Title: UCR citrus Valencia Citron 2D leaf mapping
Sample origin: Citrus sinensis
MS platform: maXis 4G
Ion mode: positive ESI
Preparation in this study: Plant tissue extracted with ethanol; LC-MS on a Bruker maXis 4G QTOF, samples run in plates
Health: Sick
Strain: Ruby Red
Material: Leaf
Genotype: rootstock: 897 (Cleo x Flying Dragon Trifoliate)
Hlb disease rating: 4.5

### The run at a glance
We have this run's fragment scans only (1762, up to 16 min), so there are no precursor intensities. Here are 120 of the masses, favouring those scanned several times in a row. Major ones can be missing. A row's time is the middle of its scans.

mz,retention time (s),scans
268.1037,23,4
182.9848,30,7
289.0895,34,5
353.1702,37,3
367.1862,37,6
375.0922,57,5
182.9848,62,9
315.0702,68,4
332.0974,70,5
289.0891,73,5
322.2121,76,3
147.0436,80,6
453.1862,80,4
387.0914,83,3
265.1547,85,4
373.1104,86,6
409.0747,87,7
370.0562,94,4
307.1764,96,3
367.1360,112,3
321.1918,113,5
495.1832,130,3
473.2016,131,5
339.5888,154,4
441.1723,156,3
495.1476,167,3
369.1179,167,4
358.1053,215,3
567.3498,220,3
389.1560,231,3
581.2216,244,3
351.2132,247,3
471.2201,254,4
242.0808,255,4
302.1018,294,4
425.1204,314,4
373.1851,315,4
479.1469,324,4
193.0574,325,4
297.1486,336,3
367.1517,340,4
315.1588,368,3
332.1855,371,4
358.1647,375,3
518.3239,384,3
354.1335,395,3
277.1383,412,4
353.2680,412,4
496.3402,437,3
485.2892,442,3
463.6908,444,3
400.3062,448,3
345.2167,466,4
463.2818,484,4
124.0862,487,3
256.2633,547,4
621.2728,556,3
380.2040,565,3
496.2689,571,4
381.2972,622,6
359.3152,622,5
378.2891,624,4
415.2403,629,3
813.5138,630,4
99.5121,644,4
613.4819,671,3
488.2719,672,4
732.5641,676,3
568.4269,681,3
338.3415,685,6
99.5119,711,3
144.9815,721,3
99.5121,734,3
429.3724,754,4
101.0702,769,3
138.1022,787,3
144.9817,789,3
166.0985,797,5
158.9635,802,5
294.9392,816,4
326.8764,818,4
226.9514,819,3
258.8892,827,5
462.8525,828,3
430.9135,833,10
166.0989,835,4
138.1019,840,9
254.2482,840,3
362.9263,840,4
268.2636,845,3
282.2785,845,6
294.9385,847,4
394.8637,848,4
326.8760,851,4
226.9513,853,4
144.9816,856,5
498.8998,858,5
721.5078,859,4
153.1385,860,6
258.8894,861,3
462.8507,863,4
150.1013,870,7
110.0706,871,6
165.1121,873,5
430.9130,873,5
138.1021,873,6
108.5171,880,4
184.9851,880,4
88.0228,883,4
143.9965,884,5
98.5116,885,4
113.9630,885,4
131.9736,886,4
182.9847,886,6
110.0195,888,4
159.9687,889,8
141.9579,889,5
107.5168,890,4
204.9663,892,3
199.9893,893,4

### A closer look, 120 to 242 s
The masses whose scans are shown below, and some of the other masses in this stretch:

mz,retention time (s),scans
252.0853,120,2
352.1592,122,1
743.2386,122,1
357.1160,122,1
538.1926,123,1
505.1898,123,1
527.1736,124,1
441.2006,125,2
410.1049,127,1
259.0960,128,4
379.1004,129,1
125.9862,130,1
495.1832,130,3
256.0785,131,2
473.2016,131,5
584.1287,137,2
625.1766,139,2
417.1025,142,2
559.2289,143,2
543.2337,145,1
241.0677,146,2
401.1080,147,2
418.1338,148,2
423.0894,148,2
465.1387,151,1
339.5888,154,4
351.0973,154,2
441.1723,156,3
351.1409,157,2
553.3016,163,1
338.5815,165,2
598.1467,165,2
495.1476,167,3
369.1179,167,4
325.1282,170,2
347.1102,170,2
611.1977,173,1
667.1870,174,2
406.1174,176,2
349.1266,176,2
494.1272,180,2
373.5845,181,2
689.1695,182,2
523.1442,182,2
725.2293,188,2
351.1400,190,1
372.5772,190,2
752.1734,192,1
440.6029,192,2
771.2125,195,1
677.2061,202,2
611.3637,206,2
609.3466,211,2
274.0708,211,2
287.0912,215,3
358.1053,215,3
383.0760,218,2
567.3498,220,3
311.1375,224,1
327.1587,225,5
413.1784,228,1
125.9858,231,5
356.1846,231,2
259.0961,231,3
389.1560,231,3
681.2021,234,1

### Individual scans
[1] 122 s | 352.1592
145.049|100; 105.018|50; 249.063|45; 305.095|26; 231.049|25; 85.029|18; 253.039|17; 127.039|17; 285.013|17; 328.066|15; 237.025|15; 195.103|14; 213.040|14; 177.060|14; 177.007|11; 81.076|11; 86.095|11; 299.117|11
Ion formula C14H26NO9+; adduct and structure open. A better scan would help confirm this.

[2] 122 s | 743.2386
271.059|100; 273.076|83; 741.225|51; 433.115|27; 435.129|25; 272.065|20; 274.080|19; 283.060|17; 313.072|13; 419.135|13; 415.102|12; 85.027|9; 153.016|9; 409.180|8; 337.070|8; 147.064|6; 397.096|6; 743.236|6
Likely formula C33H42O19 ([M+H]+, ion C33H43O19+). (p = 0.91). Class: Flavonoids. A better scan would help confirm this.
Peak formulas, by exact mass: m/z 743.236 precursor; m/z 435.129 C21H23O10+; m/z 419.135 C21H23O9+; m/z 415.102 C21H19O9+; m/z 397.096 C14H21O13+; m/z 337.070 C19H13O6+; m/z 313.072 C17H13O6+; m/z 283.060 C16H11O5+; m/z 273.076 C15H13O5+; m/z 271.059 C15H11O5+; m/z 147.064 C6H11O4+; m/z 85.027 C4H5O2+

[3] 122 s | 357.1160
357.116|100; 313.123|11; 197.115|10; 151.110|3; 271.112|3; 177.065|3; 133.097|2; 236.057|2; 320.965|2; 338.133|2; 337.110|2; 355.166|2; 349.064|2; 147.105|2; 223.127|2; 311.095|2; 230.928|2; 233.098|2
Ion formula C14H22NaO9+; adduct and structure open. A better scan would help confirm this.

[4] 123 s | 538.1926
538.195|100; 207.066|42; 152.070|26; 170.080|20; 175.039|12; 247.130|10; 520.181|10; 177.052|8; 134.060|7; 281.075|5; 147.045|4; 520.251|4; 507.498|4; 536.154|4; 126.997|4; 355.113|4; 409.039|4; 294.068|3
Tentative composition C25H32NO12+. (p = 0.58).
Peak formulas, by exact mass: m/z 538.195 precursor; m/z 520.181 C25H30NO11+ (H2O lost); m/z 409.039 C17H13O12+; m/z 294.068 C6H16NO12+; m/z 207.066 C11H11O4+; m/z 175.039 C10H7O3+; m/z 170.080 C8H12NO3+; m/z 152.070 C8H10NO2+; m/z 147.045 C9H7O2+; m/z 134.060 C8H8NO+

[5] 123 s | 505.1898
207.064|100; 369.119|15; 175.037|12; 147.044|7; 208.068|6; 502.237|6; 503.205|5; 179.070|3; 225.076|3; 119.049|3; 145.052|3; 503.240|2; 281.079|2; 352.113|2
Tentatively COc1cc(C=CC(=O)OCC2OC(OCC(O)C(C)(O)CO)C(O)C(O)C2O)cc(OC)c1O or a related isomer (C22H32O13, [M+H]+). (p = 0.50). Class: Fatty Acyls.
Candidates for C22H32O13 [M+H]+, with the chance of each: 0.25 COc1cc(C=CC(=O)OCC2OC(OCC(O)C(C)(O)CO)C(O)C(O)C2O)cc(OC)c1O; 0.10 COc1cc(C=CC(=O)OCC2OC(OCC(C)(O)C(O)CO)C(O)C(O)C2O)cc(OC)c1O; 0.65 none of these
Peak formulas, by exact mass: m/z 369.119 C17H21O9+; m/z 207.064 C11H11O4+; m/z 175.037 C10H7O3+; m/z 147.044 C9H7O2+

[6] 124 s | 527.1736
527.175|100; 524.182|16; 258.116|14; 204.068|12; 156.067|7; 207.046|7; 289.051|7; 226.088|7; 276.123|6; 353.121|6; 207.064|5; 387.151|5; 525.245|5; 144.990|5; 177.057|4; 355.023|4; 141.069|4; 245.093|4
Comes out with scan 5, and together they fit one molecule, C22H32O13, as [M+H]+ there and [M+Na]+ here. The ion is then C22H32NaO13+.

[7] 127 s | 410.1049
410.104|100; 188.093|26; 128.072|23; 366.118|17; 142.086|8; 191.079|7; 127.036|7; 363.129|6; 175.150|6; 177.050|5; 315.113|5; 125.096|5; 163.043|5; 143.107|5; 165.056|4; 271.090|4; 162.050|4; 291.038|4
Likely formula C18H19NO10 ([M+H]+, ion C18H20NO10+). A better scan would help confirm this. (p = 0.70).
Peak formulas, by exact mass: m/z 410.104 precursor; m/z 366.118 C17H20NO8+ (CO2 lost); m/z 188.093 C8H14NO4+; m/z 165.056 C9H9O3+; m/z 143.107 C8H15O2+; m/z 142.086 C7H12NO2+; m/z 125.096 C8H13O+

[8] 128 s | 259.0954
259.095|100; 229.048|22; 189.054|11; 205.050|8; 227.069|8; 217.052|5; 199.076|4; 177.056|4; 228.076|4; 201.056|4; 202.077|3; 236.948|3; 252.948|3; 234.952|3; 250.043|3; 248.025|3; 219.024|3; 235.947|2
Tentative composition C15H15O4+. (p = 0.87).
Candidates, with the chance of each: 0.10 5-Methoxyseselin, COc1cc2c(c3oc(=O)ccc13)C=CC(C)(C)O2 as [M+H]+; 0.05 Methoxy rutaretin, COc1c2c(cc3ccc(=O)oc13)CC(C(C)(C)O)O2 as [M+H-H2O]+; 0.03 COc1cc2ccc(=O)oc2c2c1OC(C)(C)C(O)C2 as [M+H-H2O]+; 0.82 none of these
Peak formulas, by exact mass: m/z 259.095 precursor; m/z 229.048 C13H9O4+ (C2H6 lost); m/z 227.069 C14H11O3+ (CH4O lost); m/z 205.050 C11H9O4+ (C4H6 lost); m/z 201.056 C12H9O3+ (C3H6O lost); m/z 199.076 C13H11O2+ (C2H4O2 lost); m/z 189.054 C11H9O3+ (C4H6O lost); m/z 177.056 C10H9O3+ (C5H6O lost)

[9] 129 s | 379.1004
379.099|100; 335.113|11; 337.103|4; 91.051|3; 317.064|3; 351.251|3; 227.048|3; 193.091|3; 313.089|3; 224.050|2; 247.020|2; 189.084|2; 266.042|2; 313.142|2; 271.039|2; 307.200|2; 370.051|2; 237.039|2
Tentative composition C16H20NaO9+. Another ion of the same compound would help confirm this.

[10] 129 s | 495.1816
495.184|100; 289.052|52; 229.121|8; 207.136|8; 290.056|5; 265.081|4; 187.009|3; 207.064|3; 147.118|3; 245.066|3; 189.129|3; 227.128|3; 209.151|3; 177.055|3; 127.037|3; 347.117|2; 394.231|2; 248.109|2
Likely formula C22H32O11 ([M+Na]+, ion C22H32NaO11+). A better scan would help confirm this. (p = 0.89).
Peak formulas, by exact mass: m/z 495.184 precursor; m/z 289.052 C9H14NaO9+; m/z 245.066 C10H13O7+; m/z 227.128 C12H19O4+; m/z 209.151 C11H22NaO2+; m/z 189.129 C13H17O+; m/z 177.055 C10H9O3+; m/z 127.037 C4H8NaO3+

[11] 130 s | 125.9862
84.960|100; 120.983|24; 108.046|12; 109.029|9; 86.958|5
Reads as calcium adduct ion (CaC3H4NO2+). A better scan would help confirm this. (p = 0.83)

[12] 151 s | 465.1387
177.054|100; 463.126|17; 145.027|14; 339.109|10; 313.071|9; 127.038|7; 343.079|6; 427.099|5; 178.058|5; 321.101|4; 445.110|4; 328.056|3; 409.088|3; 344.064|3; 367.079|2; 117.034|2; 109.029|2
Likely formula C22H24O11 ([M+H]+, ion C22H25O11+). (p = 0.97). Class: Cinnamic acids and derivatives.
Candidates for C22H24O11 [M+H]+, with the chance of each: 0.49 COc1cc(C=CC(=O)OCC2OC(Oc3c(C)occc3=O)C(O)C(O)C2O)ccc1O; 0.51 none of these
Peak formulas, by exact mass: m/z 343.079 C18H15O7+; m/z 339.109 C16H19O8+; m/z 313.071 C17H13O6+; m/z 177.054 C10H9O3+; m/z 145.027 C9H5O2+; m/z 127.038 C6H7O3+

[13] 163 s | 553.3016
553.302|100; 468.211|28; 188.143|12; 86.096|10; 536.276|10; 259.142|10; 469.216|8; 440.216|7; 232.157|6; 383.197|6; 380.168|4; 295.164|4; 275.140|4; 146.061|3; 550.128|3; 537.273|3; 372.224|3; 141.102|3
Ion formula C30H41N4O6+; adduct and structure open. (p = 0.93).
Peak formulas, by exact mass: m/z 553.302 precursor; m/z 537.273 C29H37N4O6+ (CH4 lost); m/z 536.276 C30H38N3O6+ (NH3 lost); m/z 468.211 C25H30N3O6+ (C5H11N lost); m/z 440.216 C24H30N3O5+; m/z 295.164 C15H23N2O4+; m/z 275.140 C15H19N2O3+; m/z 188.143 C13H18N+; m/z 146.061 C9H8NO+; m/z 141.102 C7H13N2O+; m/z 86.096 C5H12N+

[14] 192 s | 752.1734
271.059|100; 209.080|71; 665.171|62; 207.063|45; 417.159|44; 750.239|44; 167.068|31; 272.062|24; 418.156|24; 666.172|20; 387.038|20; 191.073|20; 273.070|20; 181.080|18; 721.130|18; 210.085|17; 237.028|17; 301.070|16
Neutral losses: CH5N to 721.130.

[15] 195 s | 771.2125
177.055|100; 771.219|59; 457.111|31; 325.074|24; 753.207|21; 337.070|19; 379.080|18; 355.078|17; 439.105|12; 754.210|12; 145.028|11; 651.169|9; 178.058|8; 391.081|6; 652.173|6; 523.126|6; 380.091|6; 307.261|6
Ion formula C37H39O18+; adduct and structure open. (p = 1.00).
Peak formulas, by exact mass: m/z 771.219 precursor; m/z 753.207 C37H37O17+ (H2O lost); m/z 651.169 C33H31O14+; m/z 457.111 C23H21O10+; m/z 391.081 C22H15O7+; m/z 379.080 C21H15O7+; m/z 337.070 C19H13O6+; m/z 325.074 C11H17O11+; m/z 177.055 C10H9O3+; m/z 145.028 C9H5O2+

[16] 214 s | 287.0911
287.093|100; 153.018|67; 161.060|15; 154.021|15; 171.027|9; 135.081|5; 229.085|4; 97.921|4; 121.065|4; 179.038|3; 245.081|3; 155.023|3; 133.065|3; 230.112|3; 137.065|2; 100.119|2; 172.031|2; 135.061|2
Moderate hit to isosakuranetin, COc1ccc(C2CC(=O)c3c(O)cc(O)cc3O2)cc1; C16H14O5 as [M+H]+. The formula is firmer than the structure. (Phenylpropanoids and polyketides / Flavonoids).
Peak formulas, by exact mass: m/z 287.093 precursor; m/z 171.027 C7H7O5+; m/z 161.060 C10H9O2+; m/z 153.018 C7H5O4+; m/z 135.081 C9H11O+; m/z 133.065 C9H9O+; m/z 121.065 C8H9O+

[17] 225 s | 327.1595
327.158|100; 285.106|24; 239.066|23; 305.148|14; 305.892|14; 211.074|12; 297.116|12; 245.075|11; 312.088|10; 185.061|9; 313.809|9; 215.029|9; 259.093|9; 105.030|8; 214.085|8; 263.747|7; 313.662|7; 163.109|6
Ion formula C20H23O4+; adduct and structure open. A better scan would help confirm this.

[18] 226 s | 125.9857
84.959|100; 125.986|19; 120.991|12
Reads as calcium adduct ion (CaC3H4NO2+). A better scan would help confirm this. (p = 0.88)

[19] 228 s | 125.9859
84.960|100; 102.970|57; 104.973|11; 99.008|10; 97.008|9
Reads as calcium adduct ion (CaC3H4NO2+). A better scan would help confirm this. (p = 0.86)

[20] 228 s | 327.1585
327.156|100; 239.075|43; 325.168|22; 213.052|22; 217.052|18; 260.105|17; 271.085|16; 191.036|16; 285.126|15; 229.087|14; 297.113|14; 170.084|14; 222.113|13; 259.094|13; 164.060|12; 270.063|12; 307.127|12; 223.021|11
Tentative composition C20H23O4+. Some main peaks are unassigned, so the spectrum may be mixed.

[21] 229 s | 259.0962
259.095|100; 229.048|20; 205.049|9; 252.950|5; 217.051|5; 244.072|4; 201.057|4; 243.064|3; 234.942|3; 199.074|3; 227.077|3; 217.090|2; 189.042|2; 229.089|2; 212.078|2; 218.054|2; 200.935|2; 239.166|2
Likely formula C15H14O4 ([M+H]+, ion C15H15O4+). (p = 0.77).
Candidates for C15H14O4 [M+H]+, with the chance of each: 0.14 4-methoxy-8,8-dimethylpyrano[2,3-f]chromen-2-one, COc1cc(=O)oc2c3c(ccc12)OC(C)(C)C=C3; 0.11 5-Methoxyseselin, COc1cc2c(c3oc(=O)ccc13)C=CC(C)(C)O2; 0.06 Alloxanthoxyletin, COc1cc2oc(=O)ccc2c2c1C=CC(C)(C)O2; 0.04 5-methoxy-2,2-dimethylpyrano[3,2-h]chromen-9-one, COc1cc2ccc(=O)oc2c2c1C=CC(C)(C)O2; 0.65 none of these
Peak formulas, by exact mass: m/z 259.095 precursor; m/z 243.064 C14H11O4+ (CH4 lost); m/z 229.048 C13H9O4+ (C2H6 lost); m/z 217.051 C12H9O4+ (C3H6 lost); m/z 205.049 C11H9O4+ (C4H6 lost); m/z 199.074 C13H11O2+ (C2H4O2 lost)

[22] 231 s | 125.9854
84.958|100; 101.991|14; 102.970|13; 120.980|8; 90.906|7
Reads as calcium adduct ion (CaC3H4NO2+). (p = 0.89)

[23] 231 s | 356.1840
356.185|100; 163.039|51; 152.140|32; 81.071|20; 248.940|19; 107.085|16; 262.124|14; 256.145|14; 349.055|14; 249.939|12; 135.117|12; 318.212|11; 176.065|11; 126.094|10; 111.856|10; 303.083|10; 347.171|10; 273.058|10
Tentative composition C21H26NO4+. A better scan would help confirm this.

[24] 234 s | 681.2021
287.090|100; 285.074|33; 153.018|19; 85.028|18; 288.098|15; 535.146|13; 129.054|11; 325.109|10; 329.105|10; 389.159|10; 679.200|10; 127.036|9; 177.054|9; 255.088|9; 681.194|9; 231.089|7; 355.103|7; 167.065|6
Ion formula C31H37O17+; adduct and structure open. (p = 0.90).
Peak formulas, by exact mass: m/z 681.194 precursor; m/z 535.146 C25H27O13+; m/z 389.159 C21H25O7+; m/z 355.103 C16H19O9+; m/z 325.109 C19H17O5+; m/z 287.090 C16H15O5+; m/z 285.074 C16H13O5+; m/z 255.088 C12H15O6+; m/z 177.054 C10H9O3+; m/z 153.018 C7H5O4+; m/z 129.054 C6H9O3+; m/z 85.028 C4H5O2+

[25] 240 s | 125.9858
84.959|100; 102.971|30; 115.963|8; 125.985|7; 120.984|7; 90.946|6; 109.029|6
Reads as calcium adduct ion (CaC3H4NO2+). (p = 0.65)

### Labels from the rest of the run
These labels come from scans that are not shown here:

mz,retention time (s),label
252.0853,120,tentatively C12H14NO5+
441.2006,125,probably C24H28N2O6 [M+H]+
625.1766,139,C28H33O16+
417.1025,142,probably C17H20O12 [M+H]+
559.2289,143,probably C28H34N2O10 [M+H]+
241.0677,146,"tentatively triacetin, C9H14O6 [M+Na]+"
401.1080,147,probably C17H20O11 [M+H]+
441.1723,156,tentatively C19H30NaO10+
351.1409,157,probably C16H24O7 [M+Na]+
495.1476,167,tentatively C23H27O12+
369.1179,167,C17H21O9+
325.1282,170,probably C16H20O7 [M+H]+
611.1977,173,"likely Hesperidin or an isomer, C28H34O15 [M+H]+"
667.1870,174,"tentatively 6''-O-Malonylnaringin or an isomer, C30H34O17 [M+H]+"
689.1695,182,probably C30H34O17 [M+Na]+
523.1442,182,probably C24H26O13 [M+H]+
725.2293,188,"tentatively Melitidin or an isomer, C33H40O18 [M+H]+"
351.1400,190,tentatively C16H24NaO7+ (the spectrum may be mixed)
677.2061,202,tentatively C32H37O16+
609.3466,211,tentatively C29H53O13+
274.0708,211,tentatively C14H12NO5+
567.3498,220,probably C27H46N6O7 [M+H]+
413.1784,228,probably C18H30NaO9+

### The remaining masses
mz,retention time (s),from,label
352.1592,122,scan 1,probably C14H26NO9+
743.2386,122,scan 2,probably C33H42O19 [M+H]+
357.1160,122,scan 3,probably C14H22NaO9+
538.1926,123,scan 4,tentatively C25H32NO12+
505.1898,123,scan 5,"tentatively COc1cc(C=CC(=O)OCC2OC(OCC(O)C(C)(O)CO)C(O)C(O)C2O)cc(OC)c1O or an isomer, C22H32O13 [M+H]+"
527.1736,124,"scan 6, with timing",probably [M+Na]+ of the molecule that gives 505.1898 (C22H32O13)
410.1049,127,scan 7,probably C18H19NO10 [M+H]+
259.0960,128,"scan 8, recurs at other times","tentatively C15H15O4+ (perhaps background, or a peak's tail)"
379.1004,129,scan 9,tentatively C16H20NaO9+
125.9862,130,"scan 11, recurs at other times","probably a calcium adduct ion (perhaps background, or a peak's tail)"
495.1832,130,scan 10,probably C22H32O11 [M+Na]+
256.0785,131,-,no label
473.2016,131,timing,probably [M+H]+ of the molecule that gives 495.1832 (C22H32O11)
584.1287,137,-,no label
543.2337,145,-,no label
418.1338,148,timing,probably [M+NH4]+ of the molecule that gives 401.1080 (C17H20O11)
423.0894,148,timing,probably [M+Na]+ of the molecule that gives 401.1080 (C17H20O11)
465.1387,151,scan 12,probably C22H24O11 [M+H]+
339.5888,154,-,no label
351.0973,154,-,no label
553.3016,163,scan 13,C30H41N4O6+
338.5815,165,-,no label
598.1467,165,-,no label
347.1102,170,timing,probably [M+Na]+ of the molecule that gives 325.1282 (C16H20O7)
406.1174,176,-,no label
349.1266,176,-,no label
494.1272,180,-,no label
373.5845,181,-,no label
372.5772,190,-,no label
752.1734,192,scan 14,no label
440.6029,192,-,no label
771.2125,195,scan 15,C37H39O18+
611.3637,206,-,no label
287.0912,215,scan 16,"tentatively isosakuranetin or an isomer, C16H14O5 [M+H]+"
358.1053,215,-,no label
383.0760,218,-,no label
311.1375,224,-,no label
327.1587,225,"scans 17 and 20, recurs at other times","probably C20H23O4+ (perhaps background, or a peak's tail)"
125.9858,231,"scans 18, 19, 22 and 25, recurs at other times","probably a calcium adduct ion (perhaps background, or a peak's tail)"
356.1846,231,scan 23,tentatively C21H26NO4+
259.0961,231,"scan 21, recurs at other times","probably C15H14O4 [M+H]+ (perhaps background, or a peak's tail)"
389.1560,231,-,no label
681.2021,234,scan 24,C31H37O17+

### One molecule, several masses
- At 123 s, 2 masses probably come from one molecule, tentatively COc1cc(C=CC(=O)OCC2OC(OCC(O)C(C)(O)CO)C(O)C(O)C2O)cc(OC)c1O or an isomer (C22H32O13): 505.1898 [M+H]+ and 527.1736 [M+Na]+.
- At 130 s, 2 masses probably come from one molecule, C22H32O11: 495.1832 [M+Na]+ and 473.2016 [M+H]+.
- At 147 s, 3 masses probably come from one molecule, C17H20O11: 401.1080 [M+H]+, 423.0894 [M+Na]+ and 418.1338 [M+NH4]+.
- At 170 s, 2 masses probably come from one molecule, C16H20O7: 325.1282 [M+H]+ and 347.1102 [M+Na]+.